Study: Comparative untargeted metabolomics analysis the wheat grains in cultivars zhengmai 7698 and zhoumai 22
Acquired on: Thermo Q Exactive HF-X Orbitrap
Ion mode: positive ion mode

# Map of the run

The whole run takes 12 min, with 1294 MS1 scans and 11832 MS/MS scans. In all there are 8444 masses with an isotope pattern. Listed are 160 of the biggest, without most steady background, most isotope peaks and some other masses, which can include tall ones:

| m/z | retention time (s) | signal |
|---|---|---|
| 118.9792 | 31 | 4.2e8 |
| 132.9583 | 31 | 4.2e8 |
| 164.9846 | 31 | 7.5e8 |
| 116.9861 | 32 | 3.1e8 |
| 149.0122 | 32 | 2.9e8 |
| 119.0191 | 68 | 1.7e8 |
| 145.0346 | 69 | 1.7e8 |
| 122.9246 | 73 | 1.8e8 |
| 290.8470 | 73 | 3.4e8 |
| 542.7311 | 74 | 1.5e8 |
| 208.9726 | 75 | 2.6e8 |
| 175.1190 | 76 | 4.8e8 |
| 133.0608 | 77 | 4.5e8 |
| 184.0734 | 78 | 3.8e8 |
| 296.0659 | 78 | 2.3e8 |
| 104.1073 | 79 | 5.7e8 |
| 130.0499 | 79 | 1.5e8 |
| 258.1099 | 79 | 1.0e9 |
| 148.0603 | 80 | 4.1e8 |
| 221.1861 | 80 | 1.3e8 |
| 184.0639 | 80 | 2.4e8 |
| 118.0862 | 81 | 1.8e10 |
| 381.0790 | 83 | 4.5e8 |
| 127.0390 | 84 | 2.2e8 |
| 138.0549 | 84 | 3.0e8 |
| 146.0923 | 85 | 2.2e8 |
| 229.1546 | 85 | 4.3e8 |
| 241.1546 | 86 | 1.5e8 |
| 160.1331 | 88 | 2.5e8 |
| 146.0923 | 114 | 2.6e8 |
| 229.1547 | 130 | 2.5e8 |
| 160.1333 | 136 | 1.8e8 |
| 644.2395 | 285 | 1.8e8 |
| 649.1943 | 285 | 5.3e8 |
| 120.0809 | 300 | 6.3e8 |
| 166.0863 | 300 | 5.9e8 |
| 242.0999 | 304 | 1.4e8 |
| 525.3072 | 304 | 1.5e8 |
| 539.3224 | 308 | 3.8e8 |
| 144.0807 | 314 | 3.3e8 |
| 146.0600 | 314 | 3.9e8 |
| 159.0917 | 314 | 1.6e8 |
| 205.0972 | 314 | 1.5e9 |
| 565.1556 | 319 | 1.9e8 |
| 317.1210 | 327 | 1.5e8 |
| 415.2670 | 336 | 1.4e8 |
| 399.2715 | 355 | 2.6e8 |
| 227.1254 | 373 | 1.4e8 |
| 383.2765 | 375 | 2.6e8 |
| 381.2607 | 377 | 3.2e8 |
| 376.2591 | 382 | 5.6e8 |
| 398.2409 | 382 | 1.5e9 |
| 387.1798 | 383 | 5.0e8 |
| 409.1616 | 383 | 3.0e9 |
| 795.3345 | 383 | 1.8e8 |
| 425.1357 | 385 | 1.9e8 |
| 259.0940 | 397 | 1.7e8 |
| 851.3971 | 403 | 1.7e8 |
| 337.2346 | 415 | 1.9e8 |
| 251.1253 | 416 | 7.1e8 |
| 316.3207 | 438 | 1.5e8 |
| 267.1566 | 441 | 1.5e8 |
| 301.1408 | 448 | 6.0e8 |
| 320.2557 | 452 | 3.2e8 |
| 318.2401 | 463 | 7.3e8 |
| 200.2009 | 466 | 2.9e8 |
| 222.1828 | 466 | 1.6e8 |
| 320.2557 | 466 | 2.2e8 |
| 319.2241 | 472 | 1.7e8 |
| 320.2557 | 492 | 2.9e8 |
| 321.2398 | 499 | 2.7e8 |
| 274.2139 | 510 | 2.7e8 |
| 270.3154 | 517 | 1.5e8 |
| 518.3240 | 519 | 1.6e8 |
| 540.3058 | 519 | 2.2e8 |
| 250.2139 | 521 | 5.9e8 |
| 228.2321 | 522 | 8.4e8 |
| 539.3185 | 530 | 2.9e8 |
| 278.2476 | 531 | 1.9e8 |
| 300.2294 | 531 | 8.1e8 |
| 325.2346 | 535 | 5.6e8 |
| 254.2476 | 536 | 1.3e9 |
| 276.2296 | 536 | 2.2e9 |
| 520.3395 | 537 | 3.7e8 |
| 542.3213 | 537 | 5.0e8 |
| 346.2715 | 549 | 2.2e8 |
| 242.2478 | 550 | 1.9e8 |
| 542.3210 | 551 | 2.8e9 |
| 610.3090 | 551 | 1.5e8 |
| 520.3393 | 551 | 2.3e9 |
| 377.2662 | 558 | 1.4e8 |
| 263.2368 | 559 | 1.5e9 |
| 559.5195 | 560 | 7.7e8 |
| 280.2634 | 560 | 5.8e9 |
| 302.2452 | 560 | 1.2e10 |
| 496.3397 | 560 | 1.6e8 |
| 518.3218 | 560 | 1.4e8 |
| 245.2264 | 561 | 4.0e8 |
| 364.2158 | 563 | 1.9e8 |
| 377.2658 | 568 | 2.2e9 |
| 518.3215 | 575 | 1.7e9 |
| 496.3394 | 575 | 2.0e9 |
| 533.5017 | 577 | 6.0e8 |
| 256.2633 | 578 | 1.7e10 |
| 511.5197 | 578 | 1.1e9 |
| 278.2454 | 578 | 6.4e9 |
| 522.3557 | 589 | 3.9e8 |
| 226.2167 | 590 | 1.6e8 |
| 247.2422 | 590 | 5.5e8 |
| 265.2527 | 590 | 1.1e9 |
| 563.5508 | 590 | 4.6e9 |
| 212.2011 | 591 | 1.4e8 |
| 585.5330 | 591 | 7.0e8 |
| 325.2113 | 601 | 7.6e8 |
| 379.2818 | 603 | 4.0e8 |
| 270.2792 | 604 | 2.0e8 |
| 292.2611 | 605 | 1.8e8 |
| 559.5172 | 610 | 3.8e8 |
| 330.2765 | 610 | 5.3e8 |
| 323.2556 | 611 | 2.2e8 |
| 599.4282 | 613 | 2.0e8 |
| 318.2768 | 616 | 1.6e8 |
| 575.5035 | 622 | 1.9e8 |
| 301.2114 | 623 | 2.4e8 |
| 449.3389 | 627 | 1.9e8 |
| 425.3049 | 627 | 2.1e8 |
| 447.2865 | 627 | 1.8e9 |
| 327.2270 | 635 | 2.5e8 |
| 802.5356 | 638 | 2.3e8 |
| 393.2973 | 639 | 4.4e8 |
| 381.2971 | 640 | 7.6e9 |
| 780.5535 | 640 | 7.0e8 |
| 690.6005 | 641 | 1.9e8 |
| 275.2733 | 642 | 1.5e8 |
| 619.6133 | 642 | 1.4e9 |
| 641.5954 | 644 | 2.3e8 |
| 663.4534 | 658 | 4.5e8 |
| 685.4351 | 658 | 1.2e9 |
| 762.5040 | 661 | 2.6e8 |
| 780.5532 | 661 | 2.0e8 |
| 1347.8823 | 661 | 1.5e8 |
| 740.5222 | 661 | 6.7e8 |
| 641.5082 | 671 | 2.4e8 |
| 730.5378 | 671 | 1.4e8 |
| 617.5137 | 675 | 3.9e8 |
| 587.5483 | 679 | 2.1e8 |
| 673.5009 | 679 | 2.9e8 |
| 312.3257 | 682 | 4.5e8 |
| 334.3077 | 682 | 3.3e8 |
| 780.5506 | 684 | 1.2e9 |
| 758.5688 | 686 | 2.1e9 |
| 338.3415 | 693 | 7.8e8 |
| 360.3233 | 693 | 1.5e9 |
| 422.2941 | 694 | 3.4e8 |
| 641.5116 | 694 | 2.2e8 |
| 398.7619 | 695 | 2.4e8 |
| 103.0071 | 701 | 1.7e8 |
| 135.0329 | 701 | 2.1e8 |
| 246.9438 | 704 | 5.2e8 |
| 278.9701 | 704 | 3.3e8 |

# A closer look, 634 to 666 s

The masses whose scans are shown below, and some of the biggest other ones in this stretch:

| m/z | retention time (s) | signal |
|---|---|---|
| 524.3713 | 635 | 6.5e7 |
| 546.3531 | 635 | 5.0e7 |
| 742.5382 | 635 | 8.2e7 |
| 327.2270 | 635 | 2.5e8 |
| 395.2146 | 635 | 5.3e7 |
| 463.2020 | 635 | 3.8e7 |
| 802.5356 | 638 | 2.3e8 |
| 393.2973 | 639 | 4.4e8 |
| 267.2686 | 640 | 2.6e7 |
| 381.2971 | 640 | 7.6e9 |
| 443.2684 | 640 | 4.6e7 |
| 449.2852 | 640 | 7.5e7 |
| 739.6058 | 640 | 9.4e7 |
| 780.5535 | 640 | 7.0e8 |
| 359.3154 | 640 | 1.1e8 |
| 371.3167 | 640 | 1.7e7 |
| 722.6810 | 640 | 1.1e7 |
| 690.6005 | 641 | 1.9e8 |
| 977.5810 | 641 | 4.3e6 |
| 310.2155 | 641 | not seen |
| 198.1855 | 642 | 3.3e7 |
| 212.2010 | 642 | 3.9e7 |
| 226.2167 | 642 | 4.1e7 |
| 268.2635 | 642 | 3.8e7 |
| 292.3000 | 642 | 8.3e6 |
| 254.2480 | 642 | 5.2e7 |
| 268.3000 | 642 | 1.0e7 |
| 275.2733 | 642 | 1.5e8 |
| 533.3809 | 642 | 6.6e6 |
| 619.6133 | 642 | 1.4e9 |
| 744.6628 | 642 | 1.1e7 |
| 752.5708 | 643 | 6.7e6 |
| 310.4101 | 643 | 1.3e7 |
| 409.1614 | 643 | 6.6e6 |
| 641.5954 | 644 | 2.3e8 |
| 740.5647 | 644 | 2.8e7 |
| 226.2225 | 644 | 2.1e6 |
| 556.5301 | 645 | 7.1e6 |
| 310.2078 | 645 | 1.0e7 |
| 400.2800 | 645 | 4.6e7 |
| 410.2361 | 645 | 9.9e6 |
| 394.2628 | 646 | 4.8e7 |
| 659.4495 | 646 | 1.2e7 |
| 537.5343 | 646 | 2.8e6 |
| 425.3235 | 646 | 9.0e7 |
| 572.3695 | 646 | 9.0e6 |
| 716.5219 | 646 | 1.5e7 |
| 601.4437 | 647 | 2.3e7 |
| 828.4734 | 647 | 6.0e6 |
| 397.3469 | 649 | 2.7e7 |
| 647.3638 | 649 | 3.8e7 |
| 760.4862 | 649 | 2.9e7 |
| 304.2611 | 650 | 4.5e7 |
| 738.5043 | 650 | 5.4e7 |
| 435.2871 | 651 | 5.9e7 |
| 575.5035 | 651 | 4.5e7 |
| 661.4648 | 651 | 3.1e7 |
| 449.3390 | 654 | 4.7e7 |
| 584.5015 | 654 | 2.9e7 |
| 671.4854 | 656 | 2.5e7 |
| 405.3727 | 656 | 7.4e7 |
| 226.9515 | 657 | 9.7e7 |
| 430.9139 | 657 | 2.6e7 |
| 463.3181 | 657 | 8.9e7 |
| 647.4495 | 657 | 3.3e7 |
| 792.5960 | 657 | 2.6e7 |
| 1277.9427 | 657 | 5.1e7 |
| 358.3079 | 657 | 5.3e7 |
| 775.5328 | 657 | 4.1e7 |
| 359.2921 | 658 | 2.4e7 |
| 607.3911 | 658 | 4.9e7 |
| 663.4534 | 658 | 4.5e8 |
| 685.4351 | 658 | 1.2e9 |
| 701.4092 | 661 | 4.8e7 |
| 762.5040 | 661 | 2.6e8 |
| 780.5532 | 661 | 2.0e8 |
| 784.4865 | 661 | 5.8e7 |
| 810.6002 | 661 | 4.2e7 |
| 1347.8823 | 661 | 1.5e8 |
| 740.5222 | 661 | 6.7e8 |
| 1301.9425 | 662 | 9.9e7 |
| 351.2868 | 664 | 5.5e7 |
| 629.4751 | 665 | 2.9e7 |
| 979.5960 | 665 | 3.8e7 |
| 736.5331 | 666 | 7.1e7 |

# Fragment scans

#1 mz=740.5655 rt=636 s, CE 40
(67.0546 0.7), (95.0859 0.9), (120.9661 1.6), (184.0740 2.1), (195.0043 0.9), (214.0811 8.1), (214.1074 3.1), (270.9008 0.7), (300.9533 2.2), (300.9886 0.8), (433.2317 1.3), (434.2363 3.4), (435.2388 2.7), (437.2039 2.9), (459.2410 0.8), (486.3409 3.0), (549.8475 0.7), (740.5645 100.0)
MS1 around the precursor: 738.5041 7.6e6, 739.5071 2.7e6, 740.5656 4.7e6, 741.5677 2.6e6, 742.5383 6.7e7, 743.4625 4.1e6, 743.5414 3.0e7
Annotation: Fragments with one fitting formula: 95.0859 C7H11+, 67.0546 C5H7+. No formula scored well. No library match.

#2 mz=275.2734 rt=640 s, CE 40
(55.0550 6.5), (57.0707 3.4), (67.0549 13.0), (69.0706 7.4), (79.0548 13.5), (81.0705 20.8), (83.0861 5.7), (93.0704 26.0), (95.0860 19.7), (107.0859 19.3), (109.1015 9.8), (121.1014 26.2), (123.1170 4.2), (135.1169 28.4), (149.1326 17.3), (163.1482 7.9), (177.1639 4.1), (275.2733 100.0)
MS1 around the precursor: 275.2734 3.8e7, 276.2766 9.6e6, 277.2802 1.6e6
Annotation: The ion is C20H35+. (p = 1.00).
Peak assignments:
- m/z 55.0550 C4H7+
- m/z 57.0707 C4H9+
- m/z 67.0549 C5H7+
- m/z 69.0706 C5H9+
- m/z 79.0548 C6H7+ (loss of C14H28)
- m/z 81.0705 C6H9+ (loss of C14H26)
- m/z 83.0861 C6H11+ (loss of C14H24)
- m/z 93.0704 C7H9+ (loss of C13H26)
- m/z 95.0860 C7H11+ (loss of C13H24)
- m/z 107.0859 C8H11+ (loss of C12H24)
- m/z 109.1015 C8H13+ (loss of C12H22)
- m/z 121.1014 C9H13+ (loss of C11H22)
- m/z 123.1170 C9H15+ (loss of C11H20)
- m/z 135.1169 C10H15+ (loss of C10H20)
- m/z 149.1326 C11H17+ (loss of C9H18)
- m/z 163.1482 C12H19+ (loss of C8H16)
- m/z 177.1639 C13H21+ (loss of C7H14)
- m/z 275.2733 C20H35+ (precursor)

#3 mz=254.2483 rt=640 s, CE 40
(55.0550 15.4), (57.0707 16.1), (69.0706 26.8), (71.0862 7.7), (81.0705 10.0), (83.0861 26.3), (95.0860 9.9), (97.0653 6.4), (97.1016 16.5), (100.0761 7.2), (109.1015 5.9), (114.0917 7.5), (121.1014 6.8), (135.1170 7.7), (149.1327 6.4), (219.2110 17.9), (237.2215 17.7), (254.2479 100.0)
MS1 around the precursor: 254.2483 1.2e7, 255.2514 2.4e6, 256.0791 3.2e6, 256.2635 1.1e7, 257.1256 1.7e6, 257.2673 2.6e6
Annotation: Likely formula C16H31NO ([M+H]+, ion C16H32NO+). (p = 0.75).
Peak assignments:
- m/z 55.0550 C4H7+ (loss of C12H25NO)
- m/z 57.0707 C4H9+ (loss of C12H23NO)
- m/z 69.0706 C5H9+ (loss of C11H23NO)
- m/z 71.0862 C5H11+ (loss of C11H21NO)
- m/z 81.0705 C6H9+ (loss of C10H23NO)
- m/z 83.0861 C6H11+ (loss of C10H21NO)
- m/z 95.0860 C7H11+ (loss of C9H21NO)
- m/z 97.0653 C6H9O+ (loss of C10H23N)
- m/z 97.1016 C7H13+ (loss of C9H19NO)
- m/z 100.0761 C5H10NO+ (loss of C11H22)
- m/z 109.1015 C8H13+ (loss of C8H19NO)
- m/z 114.0917 C6H12NO+ (loss of C10H20)
- m/z 121.1014 C9H13+
- m/z 135.1170 C10H15+
- m/z 219.2110 C16H27+ (loss of H2O + NH3)
- m/z 237.2215 C16H29O+ (loss of NH3)
- m/z 254.2479 C16H32NO+ (precursor)

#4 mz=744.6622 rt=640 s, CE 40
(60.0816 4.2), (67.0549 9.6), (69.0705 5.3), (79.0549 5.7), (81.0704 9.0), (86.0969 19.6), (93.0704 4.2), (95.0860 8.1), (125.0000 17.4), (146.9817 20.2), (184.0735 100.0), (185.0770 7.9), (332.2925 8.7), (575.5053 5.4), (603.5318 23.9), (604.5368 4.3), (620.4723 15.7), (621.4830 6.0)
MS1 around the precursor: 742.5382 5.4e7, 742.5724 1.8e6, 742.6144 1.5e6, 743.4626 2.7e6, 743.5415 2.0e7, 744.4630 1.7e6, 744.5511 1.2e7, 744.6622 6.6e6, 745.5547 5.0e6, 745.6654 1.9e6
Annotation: Fragments with one fitting formula: 95.0860 C7H11+, 86.0969 C5H12N+, 81.0704 C6H9+, 79.0549 C6H7+, 69.0705 C5H9+, 67.0549 C5H7+. No formula scored well. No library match. The spectrum may be mixed.

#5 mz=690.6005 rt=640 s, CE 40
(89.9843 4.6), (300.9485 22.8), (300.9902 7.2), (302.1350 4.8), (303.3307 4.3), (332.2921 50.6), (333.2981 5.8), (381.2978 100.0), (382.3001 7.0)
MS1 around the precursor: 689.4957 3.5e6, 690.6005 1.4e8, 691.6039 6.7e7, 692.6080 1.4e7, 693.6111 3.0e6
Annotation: Tentative composition C41H81NNaO5+. Another ion of the same compound would help confirm this. (p = 0.78).
Peak assignments:
- m/z 332.2921 C20H39NNaO+
- m/z 381.2978 C21H42NaO4+

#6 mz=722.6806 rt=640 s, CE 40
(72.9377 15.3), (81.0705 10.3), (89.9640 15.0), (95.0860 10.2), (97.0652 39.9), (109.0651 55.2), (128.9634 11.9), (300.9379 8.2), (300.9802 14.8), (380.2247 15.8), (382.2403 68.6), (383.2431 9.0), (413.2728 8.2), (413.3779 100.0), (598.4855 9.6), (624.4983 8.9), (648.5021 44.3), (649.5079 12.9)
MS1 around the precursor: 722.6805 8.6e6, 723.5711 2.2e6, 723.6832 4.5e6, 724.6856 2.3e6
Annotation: A weak lead: CE 22:2, C49H84O2, [M+NH4]+. (p = 0.54).
Peak assignments:
- m/z 81.0705 C6H9+
- m/z 95.0860 C7H11+
- m/z 97.0652 C6H9O+
- m/z 109.0651 C7H9O+
- m/z 413.3779 C29H49O+

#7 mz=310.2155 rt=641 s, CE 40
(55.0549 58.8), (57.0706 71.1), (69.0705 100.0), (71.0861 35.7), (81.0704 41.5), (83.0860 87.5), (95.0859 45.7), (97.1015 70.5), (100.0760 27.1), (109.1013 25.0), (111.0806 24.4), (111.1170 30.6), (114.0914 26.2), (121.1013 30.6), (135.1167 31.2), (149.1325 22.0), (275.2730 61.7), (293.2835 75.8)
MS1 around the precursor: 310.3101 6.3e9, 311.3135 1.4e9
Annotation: Fragments with one fitting formula: 149.1325 C11H17+, 135.1167 C10H15+, 121.1013 C9H13+, 114.0914 C6H12NO+, 111.1170 C8H15+, 111.0806 C7H11O+, 109.1013 C8H13+, 100.0760 C5H10NO+, 97.1015 C7H13+, 95.0859 C7H11+, 83.0860 C6H11+, 81.0704 C6H9+, 71.0861 C5H11+, 69.0705 C5H9+, 57.0706 C4H9+, 55.0549 C4H7+. No formula scored well. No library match.

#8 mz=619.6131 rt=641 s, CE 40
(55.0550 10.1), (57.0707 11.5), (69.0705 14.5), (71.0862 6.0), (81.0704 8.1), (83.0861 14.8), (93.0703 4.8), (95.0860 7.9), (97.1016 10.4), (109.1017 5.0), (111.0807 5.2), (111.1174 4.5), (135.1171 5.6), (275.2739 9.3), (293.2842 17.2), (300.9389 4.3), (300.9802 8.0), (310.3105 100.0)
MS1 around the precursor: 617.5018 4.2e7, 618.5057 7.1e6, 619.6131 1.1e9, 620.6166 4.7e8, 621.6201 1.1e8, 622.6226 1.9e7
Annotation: Tentative composition C40H79N2O2+. (p = 0.80).
Peak assignments:
- m/z 55.0550 C4H7+
- m/z 57.0707 C4H9+
- m/z 69.0705 C5H9+
- m/z 71.0862 C5H11+
- m/z 81.0704 C6H9+
- m/z 83.0861 C6H11+
- m/z 93.0703 C7H9+
- m/z 95.0860 C7H11+
- m/z 97.1016 C7H13+
- m/z 109.1017 C8H13+
- m/z 111.0807 C7H11O+
- m/z 111.1174 C8H15+
- m/z 135.1171 C10H15+
- m/z 275.2739 C20H35+
- m/z 293.2842 C20H37O+
- m/z 310.3105 C20H40NO+

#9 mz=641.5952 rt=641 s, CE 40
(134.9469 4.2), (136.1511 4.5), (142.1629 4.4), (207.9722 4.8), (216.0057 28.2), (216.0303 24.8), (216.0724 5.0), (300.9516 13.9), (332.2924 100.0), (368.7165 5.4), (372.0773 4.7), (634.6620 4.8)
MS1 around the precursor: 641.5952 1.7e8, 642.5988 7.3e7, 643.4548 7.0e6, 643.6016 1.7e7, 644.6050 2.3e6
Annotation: Tentative composition C40H78N2NaO2+. Another ion of the same compound would help confirm this. (p = 0.79).
Peak assignments:
- m/z 332.2924 C20H39NNaO+

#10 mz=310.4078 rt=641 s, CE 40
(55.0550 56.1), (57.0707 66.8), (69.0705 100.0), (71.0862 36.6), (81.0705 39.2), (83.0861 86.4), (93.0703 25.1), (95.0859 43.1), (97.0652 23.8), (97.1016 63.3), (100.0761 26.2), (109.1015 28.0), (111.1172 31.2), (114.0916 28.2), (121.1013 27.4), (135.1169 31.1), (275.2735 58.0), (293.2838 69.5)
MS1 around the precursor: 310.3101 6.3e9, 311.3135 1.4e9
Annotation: Fragments with one fitting formula: 109.1015 C8H13+, 100.0761 C5H10NO+, 97.1016 C7H13+, 97.0652 C6H9O+, 95.0859 C7H11+, 93.0703 C7H9+, 83.0861 C6H11+, 81.0705 C6H9+, 71.0862 C5H11+, 69.0705 C5H9+, 57.0707 C4H9+, 55.0550 C4H7+. No formula scored well. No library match. The spectrum may be mixed.

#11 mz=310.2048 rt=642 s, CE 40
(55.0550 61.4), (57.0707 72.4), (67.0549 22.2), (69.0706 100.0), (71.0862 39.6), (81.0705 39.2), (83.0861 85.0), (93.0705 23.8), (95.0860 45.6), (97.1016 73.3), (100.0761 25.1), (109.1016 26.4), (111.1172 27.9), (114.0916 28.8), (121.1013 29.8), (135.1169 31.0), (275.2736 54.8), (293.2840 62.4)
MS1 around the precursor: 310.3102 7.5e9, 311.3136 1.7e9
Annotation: Fragments with one fitting formula: 135.1169 C10H15+, 121.1013 C9H13+, 111.1172 C8H15+, 109.1016 C8H13+, 100.0761 C5H10NO+, 97.1016 C7H13+, 95.0860 C7H11+, 93.0705 C7H9+, 83.0861 C6H11+, 81.0705 C6H9+, 71.0862 C5H11+, 69.0706 C5H9+, 67.0549 C5H7+, 57.0707 C4H9+, 55.0550 C4H7+. Candidate ion formulas, none certain: C14H32NO4S+, score 0.20. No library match. The spectrum may be mixed.

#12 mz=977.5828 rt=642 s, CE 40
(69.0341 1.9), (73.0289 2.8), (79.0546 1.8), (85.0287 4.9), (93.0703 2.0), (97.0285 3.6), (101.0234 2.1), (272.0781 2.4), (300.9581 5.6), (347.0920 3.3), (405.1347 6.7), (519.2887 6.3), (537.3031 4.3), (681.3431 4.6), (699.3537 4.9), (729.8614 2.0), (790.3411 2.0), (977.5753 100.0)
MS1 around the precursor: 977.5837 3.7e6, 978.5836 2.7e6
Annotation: Fragments with one fitting formula: 101.0234 C4H5O3+, 97.0285 C5H5O2+, 93.0703 C7H9+, 85.0287 C4H5O2+, 79.0546 C6H7+, 73.0289 C3H5O2+, 69.0341 C4H5O+. No formula scored well. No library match.

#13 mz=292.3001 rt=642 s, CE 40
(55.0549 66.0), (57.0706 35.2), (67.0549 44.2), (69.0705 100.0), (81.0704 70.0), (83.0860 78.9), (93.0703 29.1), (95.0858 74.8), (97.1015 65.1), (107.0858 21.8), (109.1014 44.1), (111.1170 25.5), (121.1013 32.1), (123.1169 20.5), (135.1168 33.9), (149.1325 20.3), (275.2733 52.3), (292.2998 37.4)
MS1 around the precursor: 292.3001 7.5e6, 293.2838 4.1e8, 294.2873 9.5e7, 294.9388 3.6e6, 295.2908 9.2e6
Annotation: The ion is C20H38N+. May be an in-source fragment. (p = 0.94).
Peak assignments:
- m/z 55.0549 C4H7+
- m/z 57.0706 C4H9+
- m/z 67.0549 C5H7+
- m/z 69.0705 C5H9+
- m/z 81.0704 C6H9+
- m/z 83.0860 C6H11+
- m/z 93.0703 C7H9+ (loss of C13H29N)
- m/z 95.0858 C7H11+ (loss of C13H27N)
- m/z 97.1015 C7H13+ (loss of C13H25N)
- m/z 107.0858 C8H11+ (loss of C12H27N)
- m/z 109.1014 C8H13+ (loss of C12H25N)
- m/z 111.1170 C8H15+ (loss of C12H23N)
- m/z 121.1013 C9H13+ (loss of C11H25N)
- m/z 123.1169 C9H15+ (loss of C11H23N)
- m/z 135.1168 C10H15+ (loss of C10H23N)
- m/z 149.1325 C11H17+ (loss of C9H21N)
- m/z 275.2733 C20H35+ (loss of NH3)
- m/z 292.2998 C20H38N+ (precursor)

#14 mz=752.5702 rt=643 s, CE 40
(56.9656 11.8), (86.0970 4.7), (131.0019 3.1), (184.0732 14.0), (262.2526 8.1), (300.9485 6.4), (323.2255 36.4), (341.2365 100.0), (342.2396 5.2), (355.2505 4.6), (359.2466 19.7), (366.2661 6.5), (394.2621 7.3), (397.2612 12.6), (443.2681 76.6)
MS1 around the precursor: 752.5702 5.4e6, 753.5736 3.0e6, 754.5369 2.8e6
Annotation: A weak lead: PC 32:0;O, C40H81NO9P, [M]+. What was isolated is the M+2 isotope of that ion. (p = 0.54)

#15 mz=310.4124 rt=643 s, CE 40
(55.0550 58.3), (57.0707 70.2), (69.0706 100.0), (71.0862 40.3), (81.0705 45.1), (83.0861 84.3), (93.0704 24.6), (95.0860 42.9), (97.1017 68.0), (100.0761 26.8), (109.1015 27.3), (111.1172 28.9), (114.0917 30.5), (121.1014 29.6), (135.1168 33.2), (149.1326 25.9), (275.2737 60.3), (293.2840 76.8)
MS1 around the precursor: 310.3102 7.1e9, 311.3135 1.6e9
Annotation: Fragments with one fitting formula: 109.1015 C8H13+, 100.0761 C5H10NO+, 97.1017 C7H13+, 95.0860 C7H11+, 93.0704 C7H9+, 83.0861 C6H11+, 81.0705 C6H9+, 71.0862 C5H11+, 69.0706 C5H9+, 57.0707 C4H9+, 55.0550 C4H7+. No formula scored well. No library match. The spectrum may be mixed.

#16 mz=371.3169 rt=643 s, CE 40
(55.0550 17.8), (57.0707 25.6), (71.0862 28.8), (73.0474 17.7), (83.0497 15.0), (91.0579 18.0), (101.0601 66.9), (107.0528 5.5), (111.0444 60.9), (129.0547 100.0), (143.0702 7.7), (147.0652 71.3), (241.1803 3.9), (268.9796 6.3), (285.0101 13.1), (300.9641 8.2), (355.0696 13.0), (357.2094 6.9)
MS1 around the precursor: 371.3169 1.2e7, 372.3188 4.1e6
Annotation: Formula C22H42O4, ion [M+H]+. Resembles Di(2-ethylhexyl) adipate (CCCCC(CC)COC(=O)CCCCC(=O)OCC(CC)CCCC) but not peak for peak; possibly an isomer.
Peak assignments:
- m/z 55.0550 C4H7+
- m/z 57.0707 C4H9+
- m/z 71.0862 C5H11+
- m/z 83.0497 C5H7O+
- m/z 101.0601 C5H9O2+
- m/z 111.0444 C6H7O2+
- m/z 129.0547 C6H9O3+
- m/z 147.0652 C6H11O4+
- m/z 241.1803 C14H25O3+ (loss of C8H18O)

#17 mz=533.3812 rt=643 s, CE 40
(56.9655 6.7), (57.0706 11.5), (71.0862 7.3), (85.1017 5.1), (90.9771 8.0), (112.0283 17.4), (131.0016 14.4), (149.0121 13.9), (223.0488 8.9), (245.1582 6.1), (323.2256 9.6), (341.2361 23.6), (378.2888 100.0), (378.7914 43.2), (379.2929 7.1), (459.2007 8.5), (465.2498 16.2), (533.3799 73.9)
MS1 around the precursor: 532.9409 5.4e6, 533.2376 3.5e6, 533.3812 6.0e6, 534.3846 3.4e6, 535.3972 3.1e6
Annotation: Fragments with one fitting formula: 85.1017 C6H13+, 71.0862 C5H11+, 57.0706 C4H9+. No formula scored well. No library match. The spectrum may be mixed.

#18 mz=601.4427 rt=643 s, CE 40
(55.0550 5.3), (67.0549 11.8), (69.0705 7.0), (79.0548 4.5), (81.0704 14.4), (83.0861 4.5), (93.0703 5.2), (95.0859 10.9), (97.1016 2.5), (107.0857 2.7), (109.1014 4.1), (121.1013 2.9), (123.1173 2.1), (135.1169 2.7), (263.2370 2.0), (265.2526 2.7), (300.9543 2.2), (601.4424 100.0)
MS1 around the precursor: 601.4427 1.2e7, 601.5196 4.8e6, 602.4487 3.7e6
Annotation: Fragments with one fitting formula: 135.1169 C10H15+, 123.1173 C9H15+, 121.1013 C9H13+, 109.1014 C8H13+, 107.0857 C8H11+, 97.1016 C7H13+, 95.0859 C7H11+, 93.0703 C7H9+, 83.0861 C6H11+, 81.0704 C6H9+, 79.0548 C6H7+, 69.0705 C5H9+, 67.0549 C5H7+, 55.0550 C4H7+. Candidate ion formulas, none certain: C32H61N2O8+, score 0.32. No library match.

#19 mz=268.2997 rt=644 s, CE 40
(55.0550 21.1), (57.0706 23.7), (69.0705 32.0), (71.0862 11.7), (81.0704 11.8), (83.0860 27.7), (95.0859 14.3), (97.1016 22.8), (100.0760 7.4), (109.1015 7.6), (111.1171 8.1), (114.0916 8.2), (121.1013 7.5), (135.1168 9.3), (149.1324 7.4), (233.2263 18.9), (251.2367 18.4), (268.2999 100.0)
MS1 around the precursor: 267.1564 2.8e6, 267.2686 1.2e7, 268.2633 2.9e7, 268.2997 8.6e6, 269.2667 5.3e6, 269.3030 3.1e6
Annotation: The ion is C18H38N+. (p = 1.00).
Possible structures for C18H37N [M+H]+ (probability):
- Oleylamine, CCCCCCCCC=CCCCCCCCCN (25%)
- not listed (75%)
Peak assignments:
- m/z 55.0550 C4H7+
- m/z 57.0706 C4H9+
- m/z 69.0705 C5H9+ (loss of C13H29N)
- m/z 71.0862 C5H11+ (loss of C13H27N)
- m/z 81.0704 C6H9+
- m/z 83.0860 C6H11+ (loss of C12H27N)
- m/z 95.0859 C7H11+
- m/z 97.1016 C7H13+ (loss of C11H25N)
- m/z 109.1015 C8H13+
- m/z 111.1171 C8H15+ (loss of C10H23N)
- m/z 268.2999 C18H38N+ (precursor)

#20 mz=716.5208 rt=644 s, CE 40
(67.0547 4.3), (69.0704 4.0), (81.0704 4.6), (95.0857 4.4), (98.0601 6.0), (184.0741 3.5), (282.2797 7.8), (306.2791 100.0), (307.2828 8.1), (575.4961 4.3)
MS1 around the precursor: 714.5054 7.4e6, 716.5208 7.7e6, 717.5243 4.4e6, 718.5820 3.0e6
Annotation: The ion is C39H75NO8P+. (p = 0.96).
Peak assignments:
- m/z 67.0547 C5H7+
- m/z 69.0704 C5H9+
- m/z 81.0704 C6H9+
- m/z 95.0857 C7H11+
- m/z 98.0601 C5H8NO+
- m/z 282.2797 C18H36NO+
- m/z 306.2791 C20H36NO+

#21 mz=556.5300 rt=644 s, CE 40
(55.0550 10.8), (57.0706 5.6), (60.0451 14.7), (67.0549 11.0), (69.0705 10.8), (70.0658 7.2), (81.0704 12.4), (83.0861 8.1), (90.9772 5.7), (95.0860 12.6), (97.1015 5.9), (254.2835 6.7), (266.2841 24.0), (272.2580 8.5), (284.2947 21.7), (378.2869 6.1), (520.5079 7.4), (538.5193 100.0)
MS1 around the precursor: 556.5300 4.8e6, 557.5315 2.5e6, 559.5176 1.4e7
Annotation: Likely formula C34H69NO4 ([M+H]+, ion C34H70NO4+). (p = 0.96).
Peak assignments:
- m/z 55.0550 C4H7+
- m/z 57.0706 C4H9+
- m/z 60.0451 C2H6NO+
- m/z 67.0549 C5H7+
- m/z 69.0705 C5H9+
- m/z 70.0658 C4H8N+
- m/z 81.0704 C6H9+
- m/z 83.0861 C6H11+
- m/z 95.0860 C7H11+
- m/z 97.1015 C7H13+
- m/z 266.2841 C18H36N+
- m/z 284.2947 C18H38NO+
- m/z 538.5193 C34H68NO3+ (loss of H2O)

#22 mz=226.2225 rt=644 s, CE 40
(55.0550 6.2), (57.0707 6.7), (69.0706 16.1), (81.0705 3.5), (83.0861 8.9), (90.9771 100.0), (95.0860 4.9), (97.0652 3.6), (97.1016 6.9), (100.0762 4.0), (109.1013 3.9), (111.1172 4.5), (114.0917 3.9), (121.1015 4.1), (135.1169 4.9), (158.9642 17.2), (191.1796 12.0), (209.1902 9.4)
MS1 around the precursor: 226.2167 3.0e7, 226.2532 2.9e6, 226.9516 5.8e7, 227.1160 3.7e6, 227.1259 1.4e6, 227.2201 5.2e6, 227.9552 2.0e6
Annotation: No formula scored well. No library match. The spectrum may be mixed.

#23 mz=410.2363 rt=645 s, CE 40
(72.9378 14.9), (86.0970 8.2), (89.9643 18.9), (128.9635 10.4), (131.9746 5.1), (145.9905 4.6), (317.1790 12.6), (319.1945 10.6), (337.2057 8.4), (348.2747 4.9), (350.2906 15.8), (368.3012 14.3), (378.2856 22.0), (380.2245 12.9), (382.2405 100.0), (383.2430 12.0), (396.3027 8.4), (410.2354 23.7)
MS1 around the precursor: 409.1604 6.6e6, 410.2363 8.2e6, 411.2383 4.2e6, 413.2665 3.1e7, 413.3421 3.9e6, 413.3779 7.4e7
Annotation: Fragments with one fitting formula: 86.0970 C5H12N+. Candidate ion formulas, none certain: C22H36NO4S+, score 0.34. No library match.

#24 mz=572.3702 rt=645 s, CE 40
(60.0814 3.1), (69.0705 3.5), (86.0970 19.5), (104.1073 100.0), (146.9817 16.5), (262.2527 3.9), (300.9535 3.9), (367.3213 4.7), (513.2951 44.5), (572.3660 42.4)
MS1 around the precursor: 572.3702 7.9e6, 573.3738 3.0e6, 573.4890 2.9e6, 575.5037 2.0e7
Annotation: Likely formula C28H56NO7P ([M+Na]+, ion C28H56NNaO7P+). (p = 0.98).
Peak assignments:
- m/z 86.0970 C5H12N+
- m/z 104.1073 C5H14NO+
- m/z 146.9817 C2H5NaO4P+
- m/z 367.3213 C23H43O3+
- m/z 513.2951 C25H47NaO7P+ (loss of C3H9N)
- m/z 572.3660 C28H56NNaO7P+ (precursor)

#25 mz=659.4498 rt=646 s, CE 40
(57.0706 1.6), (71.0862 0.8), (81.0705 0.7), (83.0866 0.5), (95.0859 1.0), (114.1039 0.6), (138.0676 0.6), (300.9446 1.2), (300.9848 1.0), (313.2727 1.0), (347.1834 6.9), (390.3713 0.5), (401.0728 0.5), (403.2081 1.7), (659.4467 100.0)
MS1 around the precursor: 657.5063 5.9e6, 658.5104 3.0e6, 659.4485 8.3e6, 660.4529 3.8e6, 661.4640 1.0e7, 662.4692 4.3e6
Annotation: Fragments with one fitting formula: 95.0859 C7H11+, 81.0705 C6H9+, 71.0862 C5H11+, 57.0706 C4H9+. No formula scored well. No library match.

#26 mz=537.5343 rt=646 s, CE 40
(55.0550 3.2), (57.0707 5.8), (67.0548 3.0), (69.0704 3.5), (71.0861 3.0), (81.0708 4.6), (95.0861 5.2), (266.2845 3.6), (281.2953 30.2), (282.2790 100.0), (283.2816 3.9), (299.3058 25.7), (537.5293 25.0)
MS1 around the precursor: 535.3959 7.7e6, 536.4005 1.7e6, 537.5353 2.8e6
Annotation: Likely formula C34H68N2O2 ([M+H]+, ion C34H69N2O2+). (p = 0.94).
Possible structures for C34H68N2O2 [M+H]+ (probability):
- N-[2-(hexadecanoylamino)ethyl]hexadecanamide, CCCCCCCCCCCCCCCC(=O)NCCNC(=O)CCCCCCCCCCCCCCC (59%)
- 2-hexyl-N-[2-(2-hexyldecanoylamino)ethyl]decanamide, CCCCCCCCC(CCCCCC)C(=O)NCCNC(=O)C(CCCCCC)CCCCCCCC (4%)
- not listed (37%)
Peak assignments:
- m/z 57.0707 C4H9+
- m/z 81.0708 C6H9+
- m/z 95.0861 C7H11+
- m/z 281.2953 C18H37N2+
- m/z 282.2790 C18H36NO+
- m/z 299.3058 C18H39N2O+

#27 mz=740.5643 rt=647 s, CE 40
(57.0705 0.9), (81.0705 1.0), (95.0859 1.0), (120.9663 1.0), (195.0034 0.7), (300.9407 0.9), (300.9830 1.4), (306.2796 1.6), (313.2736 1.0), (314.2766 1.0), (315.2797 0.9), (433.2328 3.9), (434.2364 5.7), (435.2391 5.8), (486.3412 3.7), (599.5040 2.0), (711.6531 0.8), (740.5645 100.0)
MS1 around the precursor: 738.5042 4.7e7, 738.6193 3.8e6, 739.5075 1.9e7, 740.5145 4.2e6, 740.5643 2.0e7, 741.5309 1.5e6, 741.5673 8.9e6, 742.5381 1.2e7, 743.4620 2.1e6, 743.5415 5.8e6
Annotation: Fragments with one fitting formula: 95.0859 C7H11+, 81.0705 C6H9+, 57.0705 C4H9+. No formula scored well. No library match.

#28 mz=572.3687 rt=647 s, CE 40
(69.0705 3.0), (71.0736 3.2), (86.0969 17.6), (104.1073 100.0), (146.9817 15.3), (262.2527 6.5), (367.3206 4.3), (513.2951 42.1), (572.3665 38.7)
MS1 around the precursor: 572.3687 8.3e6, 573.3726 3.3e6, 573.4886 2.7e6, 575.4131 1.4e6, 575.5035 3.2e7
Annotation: Likely formula C28H56NO7P ([M+Na]+, ion C28H56NNaO7P+). (p = 0.98).
Peak assignments:
- m/z 86.0969 C5H12N+
- m/z 104.1073 C5H14NO+
- m/z 146.9817 C2H5NaO4P+
- m/z 262.2527 C18H32N+
- m/z 513.2951 C25H47NaO7P+ (loss of C3H9N)
- m/z 572.3665 C28H56NNaO7P+ (precursor)

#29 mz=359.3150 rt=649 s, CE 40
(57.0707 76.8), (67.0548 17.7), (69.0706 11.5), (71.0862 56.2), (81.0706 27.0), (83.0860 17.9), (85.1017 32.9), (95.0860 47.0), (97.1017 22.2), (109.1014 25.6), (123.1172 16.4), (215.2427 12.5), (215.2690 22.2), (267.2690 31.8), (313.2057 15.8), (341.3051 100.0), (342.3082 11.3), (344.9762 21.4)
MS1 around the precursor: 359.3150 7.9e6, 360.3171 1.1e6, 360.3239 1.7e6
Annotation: [M+H]+ of MG 18:0, C21H42O4; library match, given at the level the spectrum supports.
Peak assignments:
- m/z 57.0707 C4H9+
- m/z 67.0548 C5H7+
- m/z 69.0706 C5H9+
- m/z 71.0862 C5H11+
- m/z 81.0706 C6H9+
- m/z 83.0860 C6H11+
- m/z 85.1017 C6H13+
- m/z 95.0860 C7H11+
- m/z 97.1017 C7H13+
- m/z 109.1014 C8H13+
- m/z 123.1172 C9H15+
- m/z 267.2690 C18H35O+ (loss of C3H8O3)
- m/z 341.3051 C21H41O3+ (loss of H2O)

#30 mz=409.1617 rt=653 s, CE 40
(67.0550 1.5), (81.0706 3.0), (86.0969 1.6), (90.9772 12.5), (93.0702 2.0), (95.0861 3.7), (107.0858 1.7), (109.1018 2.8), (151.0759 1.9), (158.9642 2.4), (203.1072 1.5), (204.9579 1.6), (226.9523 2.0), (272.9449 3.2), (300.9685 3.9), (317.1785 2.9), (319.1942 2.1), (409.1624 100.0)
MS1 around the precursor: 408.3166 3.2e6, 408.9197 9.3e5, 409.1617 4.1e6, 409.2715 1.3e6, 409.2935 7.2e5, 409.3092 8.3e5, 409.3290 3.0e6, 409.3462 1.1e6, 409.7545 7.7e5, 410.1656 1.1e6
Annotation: Fragments with one fitting formula: 109.1018 C8H13+, 107.0858 C8H11+, 95.0861 C7H11+, 93.0702 C7H9+, 86.0969 C5H12N+, 81.0706 C6H9+, 67.0550 C5H7+. No formula scored well. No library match. The spectrum may be mixed.

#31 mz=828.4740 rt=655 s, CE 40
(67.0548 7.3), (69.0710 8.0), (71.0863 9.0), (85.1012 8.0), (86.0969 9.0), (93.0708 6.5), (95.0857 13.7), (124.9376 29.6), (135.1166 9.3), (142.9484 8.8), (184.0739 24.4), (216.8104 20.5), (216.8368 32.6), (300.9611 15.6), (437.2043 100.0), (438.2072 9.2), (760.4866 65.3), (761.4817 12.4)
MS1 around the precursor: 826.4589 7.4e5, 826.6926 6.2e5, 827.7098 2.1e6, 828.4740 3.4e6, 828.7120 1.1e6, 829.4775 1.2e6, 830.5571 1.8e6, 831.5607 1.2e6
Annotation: Fragments with one fitting formula: 135.1166 C10H15+, 95.0857 C7H11+, 93.0708 C7H9+, 86.0969 C5H12N+, 85.1012 C6H13+, 71.0863 C5H11+, 67.0548 C5H7+. No formula scored well. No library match.

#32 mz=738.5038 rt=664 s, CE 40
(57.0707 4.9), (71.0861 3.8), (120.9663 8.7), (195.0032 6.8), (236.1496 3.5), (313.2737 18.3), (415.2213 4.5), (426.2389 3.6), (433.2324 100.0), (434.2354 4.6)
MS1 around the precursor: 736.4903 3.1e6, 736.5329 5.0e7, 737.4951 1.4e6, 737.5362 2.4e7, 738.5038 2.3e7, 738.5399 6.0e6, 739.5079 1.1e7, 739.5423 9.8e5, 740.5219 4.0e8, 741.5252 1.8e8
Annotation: This mass peaks at the same time as that of scan 20, and the two masses fit one molecule, C39H74NO8P, as [M+H]+ there and [M+Na]+ here. Likely LNAPE 16:0/N-18:2, CCCCCC=CCC=CCCCCCCCC(=O)NCCOP(=O)(O)OCC(O)COC(=O)CCCCCCCCCCCCCCC or a close isomer (C39H74NO8P, [M+Na]+). (p = 0.76).
Peak assignments:
- m/z 57.0707 C4H9+
- m/z 195.0032 C3H9NaO6P+
- m/z 313.2737 C19H37O3+
- m/z 433.2324 C19H39NaO7P+

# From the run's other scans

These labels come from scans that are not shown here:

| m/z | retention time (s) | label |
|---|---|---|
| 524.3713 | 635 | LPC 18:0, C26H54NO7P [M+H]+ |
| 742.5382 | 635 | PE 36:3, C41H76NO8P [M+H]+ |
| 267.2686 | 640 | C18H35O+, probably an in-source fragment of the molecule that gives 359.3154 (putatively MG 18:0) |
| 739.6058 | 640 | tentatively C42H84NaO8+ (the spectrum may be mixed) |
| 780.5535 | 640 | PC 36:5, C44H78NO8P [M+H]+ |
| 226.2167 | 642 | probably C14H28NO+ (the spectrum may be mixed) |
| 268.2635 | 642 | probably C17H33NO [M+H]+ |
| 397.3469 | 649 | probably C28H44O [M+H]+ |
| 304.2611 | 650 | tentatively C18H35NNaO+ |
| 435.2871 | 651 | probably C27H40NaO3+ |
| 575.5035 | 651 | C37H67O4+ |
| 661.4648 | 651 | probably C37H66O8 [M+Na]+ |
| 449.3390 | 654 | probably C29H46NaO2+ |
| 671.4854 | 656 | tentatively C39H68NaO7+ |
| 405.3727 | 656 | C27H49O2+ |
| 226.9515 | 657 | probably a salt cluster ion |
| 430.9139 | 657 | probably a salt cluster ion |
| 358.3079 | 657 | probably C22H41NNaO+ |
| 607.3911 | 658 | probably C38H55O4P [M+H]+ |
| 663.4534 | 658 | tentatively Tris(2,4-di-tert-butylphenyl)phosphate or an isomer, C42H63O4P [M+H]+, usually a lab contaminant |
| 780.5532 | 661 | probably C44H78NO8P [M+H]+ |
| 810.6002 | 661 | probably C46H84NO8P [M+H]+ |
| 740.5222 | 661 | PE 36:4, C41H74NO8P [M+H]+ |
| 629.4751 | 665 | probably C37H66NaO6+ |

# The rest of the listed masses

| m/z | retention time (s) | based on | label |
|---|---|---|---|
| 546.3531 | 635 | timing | probably [M+Na]+ of the molecule that gives 524.3713 (LPC 18:0) |
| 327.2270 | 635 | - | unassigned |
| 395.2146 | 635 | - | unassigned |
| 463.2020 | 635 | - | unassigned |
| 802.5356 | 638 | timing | probably [M+Na]+ of the molecule that gives 780.5535 (PC 36:5) |
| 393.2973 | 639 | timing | probably [M+Na]+ of the molecule that gives 371.3167 (tentatively Di(2-ethylhexyl) adipate or an isomer), usually a lab contaminant |
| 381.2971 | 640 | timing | probably [M+Na]+ of the molecule that gives 359.3154 (putatively MG 18:0) |
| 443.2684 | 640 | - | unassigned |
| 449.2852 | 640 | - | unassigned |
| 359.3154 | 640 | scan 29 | putatively MG 18:0, C21H42O4 [M+H]+ |
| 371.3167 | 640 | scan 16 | tentatively Di(2-ethylhexyl) adipate or an isomer, C22H42O4 [M+H]+, usually a lab contaminant |
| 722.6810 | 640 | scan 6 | tentatively CE 22:2, C49H84O2 [M+NH4]+ |
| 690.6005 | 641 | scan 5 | tentatively C41H81NNaO5+ |
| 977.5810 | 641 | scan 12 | unassigned |
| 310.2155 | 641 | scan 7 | unassigned |
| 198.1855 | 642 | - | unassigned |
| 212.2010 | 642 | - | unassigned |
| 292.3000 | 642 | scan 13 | C20H38N+ |
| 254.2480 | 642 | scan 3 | probably C16H31NO [M+H]+ |
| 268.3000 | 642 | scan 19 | C18H38N+ |
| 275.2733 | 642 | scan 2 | C20H35+ |
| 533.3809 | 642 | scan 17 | unassigned |
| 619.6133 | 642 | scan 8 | tentatively C40H79N2O2+ |
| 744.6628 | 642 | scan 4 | unassigned |
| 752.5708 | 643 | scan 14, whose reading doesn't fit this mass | unassigned |
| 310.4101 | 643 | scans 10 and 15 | unassigned |
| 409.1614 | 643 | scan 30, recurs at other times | unassigned (perhaps background, or a peak's tail) |
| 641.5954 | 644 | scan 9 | tentatively C40H78N2NaO2+ |
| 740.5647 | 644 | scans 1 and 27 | unassigned |
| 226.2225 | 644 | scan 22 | unassigned |
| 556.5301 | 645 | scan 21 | probably C34H69NO4 [M+H]+ |
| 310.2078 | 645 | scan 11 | unassigned |
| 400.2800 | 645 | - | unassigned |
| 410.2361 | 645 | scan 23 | unassigned |
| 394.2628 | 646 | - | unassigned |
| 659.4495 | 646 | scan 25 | unassigned |
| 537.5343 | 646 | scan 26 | probably C34H68N2O2 [M+H]+ |
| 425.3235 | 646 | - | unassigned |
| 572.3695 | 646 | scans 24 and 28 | probably C28H56NO7P [M+Na]+ |
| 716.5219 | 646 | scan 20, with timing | probably [M+H]+ of the molecule that gives 738.5043 (likely LNAPE 16:0/N-18:2 or an isomer) |
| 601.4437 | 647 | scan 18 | unassigned |
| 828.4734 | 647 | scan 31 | unassigned |
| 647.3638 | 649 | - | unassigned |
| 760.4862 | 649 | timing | probably [M+2Na-H]+ of the molecule that gives 738.5043 (likely LNAPE 16:0/N-18:2 or an isomer) |
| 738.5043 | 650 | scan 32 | likely LNAPE 16:0/N-18:2 or an isomer, C39H74NO8P [M+Na]+ |
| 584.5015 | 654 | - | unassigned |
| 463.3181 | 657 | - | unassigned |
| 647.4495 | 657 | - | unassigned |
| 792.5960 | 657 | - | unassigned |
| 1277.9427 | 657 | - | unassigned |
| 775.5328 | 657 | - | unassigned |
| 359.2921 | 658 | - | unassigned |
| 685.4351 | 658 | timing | probably [M+Na]+ of the molecule that gives 663.4534 (tentatively Tris(2,4-di-tert-butylphenyl)phosphate or an isomer), usually a lab contaminant |
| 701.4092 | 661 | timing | probably [M+K]+ of the molecule that gives 663.4534 (tentatively Tris(2,4-di-tert-butylphenyl)phosphate or an isomer), usually a lab contaminant |
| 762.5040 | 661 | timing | probably [M+Na]+ of the molecule that gives 740.5222 (PE 36:4) |
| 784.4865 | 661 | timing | probably [M+2Na-H]+ of the molecule that gives 740.5222 (PE 36:4) |
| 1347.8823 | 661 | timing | probably [2M+Na]+ of the molecule that gives 663.4534 (tentatively Tris(2,4-di-tert-butylphenyl)phosphate or an isomer), usually a lab contaminant |
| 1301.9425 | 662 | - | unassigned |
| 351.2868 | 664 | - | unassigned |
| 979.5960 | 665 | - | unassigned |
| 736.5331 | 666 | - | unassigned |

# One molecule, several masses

- At 635 s, 2 masses probably come from one molecule, LPC 18:0 (C26H54NO7P): 524.3713 [M+H]+ and 546.3531 [M+Na]+.
- At 640 s, 2 masses probably come from one molecule, PC 36:5 (C44H78NO8P): 780.5535 [M+H]+ and 802.5356 [M+Na]+.
- At 640 s, 3 masses probably come from one molecule, putatively MG 18:0 (C21H42O4): 359.3154 [M+H]+, 381.2971 [M+Na]+ and 267.2686 fragment.
- At 640 s, 2 masses probably come from one molecule, tentatively Di(2-ethylhexyl) adipate or an isomer (C22H42O4), usually a lab contaminant: 371.3167 [M+H]+ and 393.2973 [M+Na]+.
- At 650 s, 3 masses probably come from one molecule, likely LNAPE 16:0/N-18:2 or an isomer (C39H74NO8P): 738.5043 [M+Na]+, 716.5219 [M+H]+ and 760.4862 [M+2Na-H]+.
- At 658 s, 4 masses probably come from one molecule, tentatively Tris(2,4-di-tert-butylphenyl)phosphate or an isomer (C42H63O4P), usually a lab contaminant: 663.4534 [M+H]+, 685.4351 [M+Na]+, 701.4092 [M+K]+ and 1347.8823 [2M+Na]+.
- At 661 s, 3 masses probably come from one molecule, PE 36:4 (C41H74NO8P): 740.5222 [M+H]+, 762.5040 [M+Na]+ and 784.4865 [M+2Na-H]+.